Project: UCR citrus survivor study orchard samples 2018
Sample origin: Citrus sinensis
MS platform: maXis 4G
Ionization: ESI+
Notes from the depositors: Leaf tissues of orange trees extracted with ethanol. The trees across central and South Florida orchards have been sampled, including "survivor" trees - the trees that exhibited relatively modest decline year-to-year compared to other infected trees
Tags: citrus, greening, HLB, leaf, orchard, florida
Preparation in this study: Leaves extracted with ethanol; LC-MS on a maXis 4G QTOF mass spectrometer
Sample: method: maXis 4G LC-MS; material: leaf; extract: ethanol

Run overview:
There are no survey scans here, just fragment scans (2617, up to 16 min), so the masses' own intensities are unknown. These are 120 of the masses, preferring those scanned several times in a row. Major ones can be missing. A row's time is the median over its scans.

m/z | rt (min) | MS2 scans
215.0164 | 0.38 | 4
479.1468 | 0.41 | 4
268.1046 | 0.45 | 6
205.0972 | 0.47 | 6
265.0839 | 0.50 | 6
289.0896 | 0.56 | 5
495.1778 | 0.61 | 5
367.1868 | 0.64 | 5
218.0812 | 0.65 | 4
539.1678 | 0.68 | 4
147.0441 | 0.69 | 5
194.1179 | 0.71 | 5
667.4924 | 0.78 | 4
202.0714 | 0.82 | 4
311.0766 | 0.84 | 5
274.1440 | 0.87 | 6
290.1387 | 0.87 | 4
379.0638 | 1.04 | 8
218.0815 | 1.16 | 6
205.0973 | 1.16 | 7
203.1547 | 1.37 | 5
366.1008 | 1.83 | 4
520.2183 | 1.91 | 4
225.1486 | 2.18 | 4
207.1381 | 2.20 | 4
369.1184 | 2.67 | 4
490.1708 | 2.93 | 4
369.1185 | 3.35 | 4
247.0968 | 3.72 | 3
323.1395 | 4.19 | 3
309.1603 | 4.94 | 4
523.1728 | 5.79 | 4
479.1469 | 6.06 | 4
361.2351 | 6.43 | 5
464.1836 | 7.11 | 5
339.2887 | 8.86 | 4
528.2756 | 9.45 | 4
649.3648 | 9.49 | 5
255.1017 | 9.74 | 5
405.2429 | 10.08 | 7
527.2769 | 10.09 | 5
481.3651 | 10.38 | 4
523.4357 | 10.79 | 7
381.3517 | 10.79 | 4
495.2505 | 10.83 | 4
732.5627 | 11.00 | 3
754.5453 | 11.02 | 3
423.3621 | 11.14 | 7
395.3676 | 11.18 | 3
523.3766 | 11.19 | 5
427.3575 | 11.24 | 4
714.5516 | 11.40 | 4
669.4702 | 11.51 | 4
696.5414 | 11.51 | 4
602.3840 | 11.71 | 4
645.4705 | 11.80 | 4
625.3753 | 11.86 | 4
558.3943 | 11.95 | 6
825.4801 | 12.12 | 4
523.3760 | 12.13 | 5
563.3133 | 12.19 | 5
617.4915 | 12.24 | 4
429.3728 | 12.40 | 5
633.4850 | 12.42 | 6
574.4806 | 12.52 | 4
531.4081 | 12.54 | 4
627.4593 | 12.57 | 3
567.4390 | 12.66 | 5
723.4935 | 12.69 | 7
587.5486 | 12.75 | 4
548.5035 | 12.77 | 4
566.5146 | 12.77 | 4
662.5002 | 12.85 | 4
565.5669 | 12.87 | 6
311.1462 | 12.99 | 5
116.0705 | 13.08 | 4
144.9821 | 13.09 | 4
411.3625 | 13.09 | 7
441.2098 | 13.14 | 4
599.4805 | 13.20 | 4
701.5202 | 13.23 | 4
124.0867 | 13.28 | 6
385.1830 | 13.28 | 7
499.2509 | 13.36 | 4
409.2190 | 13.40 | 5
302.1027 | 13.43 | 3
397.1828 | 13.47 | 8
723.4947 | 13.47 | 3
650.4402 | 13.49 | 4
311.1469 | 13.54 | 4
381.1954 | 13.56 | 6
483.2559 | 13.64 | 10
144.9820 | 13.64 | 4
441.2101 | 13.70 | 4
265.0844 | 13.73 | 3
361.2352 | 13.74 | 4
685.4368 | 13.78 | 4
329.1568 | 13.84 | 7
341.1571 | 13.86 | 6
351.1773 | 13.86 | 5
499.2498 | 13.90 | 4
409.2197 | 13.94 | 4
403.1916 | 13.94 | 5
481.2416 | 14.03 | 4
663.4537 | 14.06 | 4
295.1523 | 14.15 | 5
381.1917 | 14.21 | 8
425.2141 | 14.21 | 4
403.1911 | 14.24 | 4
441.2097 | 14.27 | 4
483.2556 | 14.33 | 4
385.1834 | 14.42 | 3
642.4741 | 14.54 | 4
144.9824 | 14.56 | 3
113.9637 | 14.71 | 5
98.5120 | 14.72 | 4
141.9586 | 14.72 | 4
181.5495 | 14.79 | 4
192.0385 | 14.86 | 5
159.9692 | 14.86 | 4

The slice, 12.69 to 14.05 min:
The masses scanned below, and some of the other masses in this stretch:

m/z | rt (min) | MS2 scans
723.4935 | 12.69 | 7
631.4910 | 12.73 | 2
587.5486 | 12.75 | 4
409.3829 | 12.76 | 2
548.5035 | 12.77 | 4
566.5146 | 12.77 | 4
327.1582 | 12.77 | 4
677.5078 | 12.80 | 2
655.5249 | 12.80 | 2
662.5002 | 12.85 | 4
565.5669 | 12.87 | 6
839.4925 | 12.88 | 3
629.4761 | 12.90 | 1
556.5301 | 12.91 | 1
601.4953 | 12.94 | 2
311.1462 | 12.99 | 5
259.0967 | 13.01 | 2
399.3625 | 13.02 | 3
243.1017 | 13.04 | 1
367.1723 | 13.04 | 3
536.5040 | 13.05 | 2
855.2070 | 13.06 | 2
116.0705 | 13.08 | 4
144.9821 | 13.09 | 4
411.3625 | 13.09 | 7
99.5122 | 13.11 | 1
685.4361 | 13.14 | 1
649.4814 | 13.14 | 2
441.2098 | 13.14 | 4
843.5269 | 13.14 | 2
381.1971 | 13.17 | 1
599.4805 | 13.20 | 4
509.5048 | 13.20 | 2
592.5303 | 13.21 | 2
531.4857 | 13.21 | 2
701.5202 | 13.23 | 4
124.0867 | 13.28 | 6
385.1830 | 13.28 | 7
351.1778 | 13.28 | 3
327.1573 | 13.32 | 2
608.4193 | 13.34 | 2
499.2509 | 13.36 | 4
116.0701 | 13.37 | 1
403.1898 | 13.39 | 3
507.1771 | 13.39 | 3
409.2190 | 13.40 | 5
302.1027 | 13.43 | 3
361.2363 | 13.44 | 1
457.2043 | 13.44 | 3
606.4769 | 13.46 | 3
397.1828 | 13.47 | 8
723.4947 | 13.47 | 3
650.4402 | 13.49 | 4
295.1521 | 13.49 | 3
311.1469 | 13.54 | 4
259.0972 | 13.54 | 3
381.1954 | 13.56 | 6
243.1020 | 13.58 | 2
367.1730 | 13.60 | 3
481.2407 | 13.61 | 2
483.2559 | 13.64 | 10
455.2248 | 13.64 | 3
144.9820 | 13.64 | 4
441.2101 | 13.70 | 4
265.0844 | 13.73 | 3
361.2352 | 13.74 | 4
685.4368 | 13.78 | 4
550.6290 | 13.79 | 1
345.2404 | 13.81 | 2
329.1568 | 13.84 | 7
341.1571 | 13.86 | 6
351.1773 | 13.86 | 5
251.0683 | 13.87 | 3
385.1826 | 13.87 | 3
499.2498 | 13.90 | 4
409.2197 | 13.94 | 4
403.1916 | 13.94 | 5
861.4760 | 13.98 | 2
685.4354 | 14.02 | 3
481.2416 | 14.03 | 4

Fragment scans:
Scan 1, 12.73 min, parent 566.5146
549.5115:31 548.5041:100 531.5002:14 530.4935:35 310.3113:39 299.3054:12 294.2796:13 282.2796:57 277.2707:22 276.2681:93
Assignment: C35H68NO4+; most likely C35H67NO4 as [M+H]+. No structure assigned. Estimated probability 0.99.
Assigned peaks: 276.2681 C19H34N+; 282.2796 C18H36NO+; 294.2796 C19H36NO+; 310.3113 C20H40NO+; 530.4935 C35H64NO2+ (2 H2O lost); 531.5002 C35H65NO2+•; 548.5041 C35H66NO3+ (H2O lost)

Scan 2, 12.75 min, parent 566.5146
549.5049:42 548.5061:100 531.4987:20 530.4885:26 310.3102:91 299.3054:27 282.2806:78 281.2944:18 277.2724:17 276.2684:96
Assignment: C35H68NO4+; most likely C35H67NO4 as [M+H]+. No structure assigned. Estimated probability 0.99.
Assigned peaks: 276.2684 C19H34N+; 282.2806 C18H36NO+; 310.3102 C20H40NO+; 531.4987 C35H65NO2+•; 548.5061 C35H66NO3+ (H2O lost)

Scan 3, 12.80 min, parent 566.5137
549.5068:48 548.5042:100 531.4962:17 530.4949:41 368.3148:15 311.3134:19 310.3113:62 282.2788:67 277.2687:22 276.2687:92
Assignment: C35H68NO4+; most likely C35H67NO4 as [M+H]+. No structure assigned. Estimated probability 0.99.
Assigned peaks: 276.2687 C19H34N+; 282.2788 C18H36NO+; 310.3113 C20H40NO+; 368.3148 C22H42NO3+ (C13H26O lost); 530.4949 C35H64NO2+ (2 H2O lost); 548.5042 C35H66NO3+ (H2O lost)

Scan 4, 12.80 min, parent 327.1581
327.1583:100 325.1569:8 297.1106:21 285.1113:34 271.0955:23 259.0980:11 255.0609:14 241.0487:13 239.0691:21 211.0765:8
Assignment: C20H23O4+; most likely C20H22O4 as [M+H]+. No structure assigned. Estimated probability 0.93.
Possible structures for C20H22O4 [M+H]+ (probability): Dentatin, C=CC(C)(C)c1c2c(c(OC)c3ccc(=O)oc13)C=CC(C)(C)O2: 0.29; C=CC(C)(C)c1c(OC)c2c(c3ccc(=O)oc13)OC(C)(C)C=C2: 0.17; other: 0.54
Assigned peaks: 211.0765 C14H11O2+ (C6H12O2 lost); 239.0691 C15H11O3+ (C5H12O lost); 241.0487 C14H9O4+ (C6H14 lost); 259.0980 C15H15O4+ (C5H8 lost); 271.0955 C16H15O4+ (C4H8 lost); 285.1113 C17H17O4+ (C3H6 lost); 297.1106 C18H17O4+ (C2H6 lost); 327.1583 precursor

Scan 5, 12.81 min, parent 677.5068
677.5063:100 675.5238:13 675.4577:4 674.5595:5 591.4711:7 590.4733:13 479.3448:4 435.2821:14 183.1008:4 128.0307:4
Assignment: Best ion formula, uncertain: C37H70N2NaO7+. This ion alone may not settle the call. Estimated probability 0.72.
Assigned peaks: 128.0307 C3H7NNaO3+; 183.1008 C10H15O3+; 435.2821 C22H40N2NaO5+; 590.4733 C34H65NNaO5+ (C3H5NO2 lost); 677.5063 precursor

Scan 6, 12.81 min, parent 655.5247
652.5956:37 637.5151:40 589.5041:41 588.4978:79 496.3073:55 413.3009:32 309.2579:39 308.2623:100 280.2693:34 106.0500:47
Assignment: C37H71N2O7+; most likely C37H70N2O7 as [M+H]+. No structure assigned.

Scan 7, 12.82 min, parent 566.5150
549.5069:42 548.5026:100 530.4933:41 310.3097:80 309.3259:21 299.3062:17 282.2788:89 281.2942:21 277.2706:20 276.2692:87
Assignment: C35H68NO4+; most likely C35H67NO4 as [M+H]+. No structure assigned. Estimated probability 1.00.
Assigned peaks: 276.2692 C19H34N+; 282.2788 C18H36NO+; 310.3097 C20H40NO+; 530.4933 C35H64NO2+ (2 H2O lost); 548.5026 C35H66NO3+ (H2O lost)

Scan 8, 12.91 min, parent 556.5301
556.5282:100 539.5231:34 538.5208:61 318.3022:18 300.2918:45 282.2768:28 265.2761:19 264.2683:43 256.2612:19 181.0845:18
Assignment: Ion formula C34H70NO4+; adduct and structure open. This scan alone may not settle the call.

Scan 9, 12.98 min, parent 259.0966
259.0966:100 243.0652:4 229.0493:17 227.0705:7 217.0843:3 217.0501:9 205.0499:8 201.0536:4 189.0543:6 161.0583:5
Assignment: C15H15O4+; most likely C15H14O4 as [M+H]+. No structure assigned. Estimated probability 0.90. Class: Coumarins and derivatives.
Possible structures for C15H14O4 [M+H]+ (probability): Xanthoxyletin, COc1c2c(cc3oc(=O)ccc13)OC(C)(C)C=C2: 0.24; 5-Methoxyseselin, COc1cc2c(c3oc(=O)ccc13)C=CC(C)(C)O2: 0.07; other: 0.69
Assigned peaks: 189.0543 C11H9O3+ (C4H6O lost); 201.0536 C12H9O3+ (C3H6O lost); 205.0499 C11H9O4+ (C4H6 lost); 217.0501 C12H9O4+ (C3H6 lost); 217.0843 C13H13O3+ (C2H2O lost); 227.0705 C14H11O3+ (CH4O lost); 229.0493 C13H9O4+ (C2H6 lost); 243.0652 C14H11O4+ (CH4 lost); 259.0966 precursor

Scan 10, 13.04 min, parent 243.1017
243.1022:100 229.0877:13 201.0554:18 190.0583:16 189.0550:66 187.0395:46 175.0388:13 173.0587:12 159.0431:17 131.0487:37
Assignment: Ion formula C15H15O3+; adduct and structure open. Estimated probability 1.00. Class: Coumarins and derivatives.
Assigned peaks: 131.0487 C9H7O+ (C6H8O2 lost); 159.0431 C10H7O2+ (C5H8O lost); 173.0587 C11H9O2+ (C4H6O lost); 175.0388 C10H7O3+ (C5H8 lost); 187.0395 C11H7O3+ (C4H8 lost); 189.0550 C11H9O3+ (C4H6 lost); 201.0554 C12H9O3+ (C3H6 lost); 243.1022 precursor

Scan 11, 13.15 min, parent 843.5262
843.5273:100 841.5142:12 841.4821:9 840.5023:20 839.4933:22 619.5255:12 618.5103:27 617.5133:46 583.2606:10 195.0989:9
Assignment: Best ion formula, uncertain: C46H76NaO12+. This scan alone may not settle the call. Estimated probability 0.68.
Assigned peaks: 195.0989 C9H16NaO3+; 843.5273 precursor

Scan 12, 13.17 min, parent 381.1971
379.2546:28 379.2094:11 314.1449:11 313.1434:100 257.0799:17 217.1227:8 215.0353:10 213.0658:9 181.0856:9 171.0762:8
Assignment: Low-mass fragments fit 171.0762 C7H11N2O3+.

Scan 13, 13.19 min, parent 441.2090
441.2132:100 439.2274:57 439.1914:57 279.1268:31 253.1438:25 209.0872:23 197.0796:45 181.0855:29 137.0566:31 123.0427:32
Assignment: No confident match or formula.

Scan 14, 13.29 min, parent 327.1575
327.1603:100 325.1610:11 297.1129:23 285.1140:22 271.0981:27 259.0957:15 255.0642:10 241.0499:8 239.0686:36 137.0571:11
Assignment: C20H23O4+; most likely C20H22O4 as [M+H]+. No structure assigned. Estimated probability 0.94.
Possible structures for C20H22O4 [M+H]+ (probability): Dentatin, C=CC(C)(C)c1c2c(c(OC)c3ccc(=O)oc13)C=CC(C)(C)O2: 0.29; C=CC(C)(C)c1c(OC)c2c(c3ccc(=O)oc13)OC(C)(C)C=C2: 0.17; other: 0.54
Assigned peaks: 239.0686 C15H11O3+ (C5H12O lost); 241.0499 C14H9O4+ (C6H14 lost); 255.0642 C15H11O4+ (C5H12 lost); 259.0957 C15H15O4+ (C5H8 lost); 271.0981 C16H15O4+ (C4H8 lost); 297.1129 C18H17O4+ (C2H6 lost); 327.1603 precursor

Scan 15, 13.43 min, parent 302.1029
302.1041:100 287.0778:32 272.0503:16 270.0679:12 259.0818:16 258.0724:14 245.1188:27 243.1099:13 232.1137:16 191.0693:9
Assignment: Best ion formula, uncertain: C16H16NO5+.

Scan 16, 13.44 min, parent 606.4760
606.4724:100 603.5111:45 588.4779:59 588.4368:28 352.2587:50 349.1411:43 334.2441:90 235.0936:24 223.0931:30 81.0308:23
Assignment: Best ion formula, uncertain: C33H68NO6S+. This scan alone may not settle the call.

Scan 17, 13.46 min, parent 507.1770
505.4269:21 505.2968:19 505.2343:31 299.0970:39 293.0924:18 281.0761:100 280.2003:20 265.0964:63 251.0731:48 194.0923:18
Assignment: Unassigned.

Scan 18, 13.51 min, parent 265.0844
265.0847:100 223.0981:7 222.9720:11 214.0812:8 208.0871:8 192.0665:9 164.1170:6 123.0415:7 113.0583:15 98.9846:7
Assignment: Ion formula C15H14NaO3+; adduct and structure open. This ion alone may not settle the call.

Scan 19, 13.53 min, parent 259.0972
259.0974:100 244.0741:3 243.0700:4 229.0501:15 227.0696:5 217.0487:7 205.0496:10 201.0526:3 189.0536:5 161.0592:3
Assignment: C15H15O4+; most likely C15H14O4 as [M+H]+. No structure assigned. Estimated probability 0.88.
Possible structures for C15H14O4 [M+H]+ (probability): Xanthoxyletin, COc1c2c(cc3oc(=O)ccc13)OC(C)(C)C=C2: 0.24; 5-Methoxyseselin, COc1cc2c(c3oc(=O)ccc13)C=CC(C)(C)O2: 0.07; other: 0.69
Assigned peaks: 161.0592 C10H9O2+ (C5H6O2 lost); 189.0536 C11H9O3+ (C4H6O lost); 205.0496 C11H9O4+ (C4H6 lost); 217.0487 C12H9O4+ (C3H6 lost); 227.0696 C14H11O3+ (CH4O lost); 229.0501 C13H9O4+ (C2H6 lost); 244.0741 C14H12O4+•; 259.0974 precursor

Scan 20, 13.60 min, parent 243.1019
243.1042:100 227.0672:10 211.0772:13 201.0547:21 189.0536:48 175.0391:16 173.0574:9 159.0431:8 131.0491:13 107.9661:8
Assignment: Ranked ion formulas (unconfirmed): C15H15O3+ 0.80. Under C15H15O3+: fragment formulas: 201.0547 C12H9O3+, 189.0536 C11H9O3+, 175.0391 C10H7O3+, 159.0431 C10H7O2+, 131.0491 C9H7O+. Losses from the precursor: C3H6 to 201.0547, C5H8 to 175.0391.

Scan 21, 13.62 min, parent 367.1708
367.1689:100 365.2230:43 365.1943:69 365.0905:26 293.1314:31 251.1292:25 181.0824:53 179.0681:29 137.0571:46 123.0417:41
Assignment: Unassigned.

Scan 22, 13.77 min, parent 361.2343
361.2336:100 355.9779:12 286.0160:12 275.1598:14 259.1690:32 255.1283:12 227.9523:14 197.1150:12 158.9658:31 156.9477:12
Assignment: Best ion formula, uncertain: C20H34NaO4+.

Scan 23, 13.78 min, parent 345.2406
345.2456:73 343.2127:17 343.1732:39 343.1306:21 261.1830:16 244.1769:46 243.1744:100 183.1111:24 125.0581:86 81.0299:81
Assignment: Unassigned.

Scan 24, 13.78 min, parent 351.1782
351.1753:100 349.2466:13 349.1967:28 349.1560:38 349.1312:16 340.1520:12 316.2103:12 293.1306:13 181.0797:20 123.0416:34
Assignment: Best ion formula, uncertain: C17H28NaO6+. This spectrum alone may not be enough to confirm it.

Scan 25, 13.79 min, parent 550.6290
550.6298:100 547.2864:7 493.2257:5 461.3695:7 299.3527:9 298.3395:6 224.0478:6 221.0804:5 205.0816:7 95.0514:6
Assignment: Best ion formula, uncertain: C38H80N+.

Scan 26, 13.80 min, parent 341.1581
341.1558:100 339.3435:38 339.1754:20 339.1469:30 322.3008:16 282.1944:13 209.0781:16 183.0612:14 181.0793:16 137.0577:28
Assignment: Best ion formula, uncertain: C15H26NaO7+. This spectrum alone may not be enough to confirm it.

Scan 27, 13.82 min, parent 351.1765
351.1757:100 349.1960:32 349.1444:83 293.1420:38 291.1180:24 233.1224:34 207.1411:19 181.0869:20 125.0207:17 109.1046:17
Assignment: Best ion formula, uncertain: C17H28NaO6+. This spectrum alone may not be enough to confirm it. Some main peaks are unassigned, so the spectrum may be mixed.

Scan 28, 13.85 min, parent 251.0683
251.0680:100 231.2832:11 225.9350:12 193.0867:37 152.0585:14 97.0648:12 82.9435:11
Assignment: Best ion formula, uncertain: C14H12NaO3+. This ion alone may not settle the call.

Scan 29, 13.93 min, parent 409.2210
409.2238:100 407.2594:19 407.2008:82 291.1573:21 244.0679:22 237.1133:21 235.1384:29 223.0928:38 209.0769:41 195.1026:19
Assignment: No annotation.

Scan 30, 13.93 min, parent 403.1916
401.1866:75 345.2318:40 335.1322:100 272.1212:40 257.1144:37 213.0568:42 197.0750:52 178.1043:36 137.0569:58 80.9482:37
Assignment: Not annotated.

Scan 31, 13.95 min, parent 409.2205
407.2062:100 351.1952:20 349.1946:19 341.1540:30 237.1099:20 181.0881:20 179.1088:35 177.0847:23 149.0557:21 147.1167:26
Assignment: Low-mass fragments fit 147.1167 C11H15+.

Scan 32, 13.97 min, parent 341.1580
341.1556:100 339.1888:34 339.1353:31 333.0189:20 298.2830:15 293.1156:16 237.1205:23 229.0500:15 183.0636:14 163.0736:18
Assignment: Unknown.

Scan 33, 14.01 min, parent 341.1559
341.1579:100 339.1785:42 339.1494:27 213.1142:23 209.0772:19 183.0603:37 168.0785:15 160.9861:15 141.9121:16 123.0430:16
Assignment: Best ion formula, uncertain: C15H26NaO7+. This spectrum alone may not be enough to confirm it.

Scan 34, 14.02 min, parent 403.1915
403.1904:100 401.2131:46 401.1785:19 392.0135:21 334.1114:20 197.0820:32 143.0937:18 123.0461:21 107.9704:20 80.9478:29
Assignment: No annotation.

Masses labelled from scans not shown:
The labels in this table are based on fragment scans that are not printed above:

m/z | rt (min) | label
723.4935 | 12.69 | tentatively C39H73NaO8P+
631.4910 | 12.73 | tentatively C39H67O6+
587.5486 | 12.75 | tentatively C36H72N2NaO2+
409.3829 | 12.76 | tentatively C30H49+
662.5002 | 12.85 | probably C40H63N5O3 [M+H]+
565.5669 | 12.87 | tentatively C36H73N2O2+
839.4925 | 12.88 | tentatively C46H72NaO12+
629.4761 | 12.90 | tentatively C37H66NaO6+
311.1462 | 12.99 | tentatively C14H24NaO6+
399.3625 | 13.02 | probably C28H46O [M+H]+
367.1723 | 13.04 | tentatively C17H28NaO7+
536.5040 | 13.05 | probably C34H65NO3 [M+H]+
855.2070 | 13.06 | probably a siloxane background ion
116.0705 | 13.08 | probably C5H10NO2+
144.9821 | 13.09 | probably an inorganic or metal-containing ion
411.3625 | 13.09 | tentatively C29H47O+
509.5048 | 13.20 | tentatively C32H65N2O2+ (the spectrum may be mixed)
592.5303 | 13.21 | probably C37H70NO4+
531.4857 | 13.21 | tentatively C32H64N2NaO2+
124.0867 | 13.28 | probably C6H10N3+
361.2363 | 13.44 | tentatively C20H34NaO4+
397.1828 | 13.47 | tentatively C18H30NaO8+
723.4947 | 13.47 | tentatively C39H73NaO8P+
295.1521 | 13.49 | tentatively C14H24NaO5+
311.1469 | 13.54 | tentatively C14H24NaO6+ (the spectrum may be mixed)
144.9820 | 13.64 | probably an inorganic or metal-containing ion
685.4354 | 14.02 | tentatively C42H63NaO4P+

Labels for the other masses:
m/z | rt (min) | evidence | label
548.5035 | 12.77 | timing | probably [M+H-H2O]+ of the molecule that gives 566.5146 (C35H67NO4)
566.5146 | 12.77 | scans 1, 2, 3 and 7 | probably C35H67NO4 [M+H]+
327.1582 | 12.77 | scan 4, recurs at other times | probably C20H22O4 [M+H]+ (perhaps background, or a peak's tail)
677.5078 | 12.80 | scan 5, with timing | probably [M+Na]+ of the molecule that gives 655.5249 (C37H70N2O7)
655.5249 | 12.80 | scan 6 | probably C37H70N2O7 [M+H]+
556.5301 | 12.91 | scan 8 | probably C34H70NO4+
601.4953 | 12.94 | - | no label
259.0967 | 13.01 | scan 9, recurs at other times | probably C15H14O4 [M+H]+ (perhaps background, or a peak's tail)
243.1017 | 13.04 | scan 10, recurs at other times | C15H15O3+ (perhaps background, or a peak's tail)
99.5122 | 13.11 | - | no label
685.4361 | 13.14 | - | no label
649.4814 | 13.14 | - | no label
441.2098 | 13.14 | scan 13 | no label
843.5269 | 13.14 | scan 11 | tentatively C46H76NaO12+
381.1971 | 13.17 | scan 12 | no label
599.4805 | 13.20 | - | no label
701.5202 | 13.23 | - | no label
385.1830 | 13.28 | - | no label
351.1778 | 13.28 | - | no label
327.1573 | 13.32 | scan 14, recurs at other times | probably C20H22O4 [M+H]+ (perhaps background, or a peak's tail)
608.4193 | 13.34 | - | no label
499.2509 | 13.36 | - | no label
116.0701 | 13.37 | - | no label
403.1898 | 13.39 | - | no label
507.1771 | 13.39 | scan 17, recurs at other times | no label (perhaps background, or a peak's tail)
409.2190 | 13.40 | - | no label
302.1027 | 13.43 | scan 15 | tentatively C16H16NO5+
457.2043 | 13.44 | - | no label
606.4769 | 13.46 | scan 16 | tentatively C33H68NO6S+
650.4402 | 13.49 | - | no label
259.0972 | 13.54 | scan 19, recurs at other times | probably C15H14O4 [M+H]+ (perhaps background, or a peak's tail)
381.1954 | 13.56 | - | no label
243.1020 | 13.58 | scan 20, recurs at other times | no label (perhaps background, or a peak's tail)
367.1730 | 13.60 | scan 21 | no label
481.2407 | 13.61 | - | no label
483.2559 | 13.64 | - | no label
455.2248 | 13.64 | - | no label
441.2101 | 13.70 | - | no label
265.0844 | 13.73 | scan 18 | probably C15H14NaO3+
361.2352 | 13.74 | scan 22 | tentatively C20H34NaO4+
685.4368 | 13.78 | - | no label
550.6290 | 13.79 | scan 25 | tentatively C38H80N+
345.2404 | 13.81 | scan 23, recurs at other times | no label (perhaps background, or a peak's tail)
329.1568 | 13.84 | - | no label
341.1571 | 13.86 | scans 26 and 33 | tentatively C15H26NaO7+
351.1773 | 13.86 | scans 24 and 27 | tentatively C17H28NaO6+
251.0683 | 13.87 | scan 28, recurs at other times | tentatively C14H12NaO3+ (perhaps background, or a peak's tail)
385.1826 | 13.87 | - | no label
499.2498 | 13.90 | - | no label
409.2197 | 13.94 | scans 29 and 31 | no label
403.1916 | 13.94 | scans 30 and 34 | no label
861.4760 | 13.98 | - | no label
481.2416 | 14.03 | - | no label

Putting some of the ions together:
- At 12.77 min, 2 masses probably come from one molecule, C35H67NO4: 566.5146 [M+H]+ and 548.5035 [M+H-H2O]+.
- At 12.80 min, 2 masses probably come from one molecule, C37H70N2O7: 655.5249 [M+H]+ and 677.5078 [M+Na]+.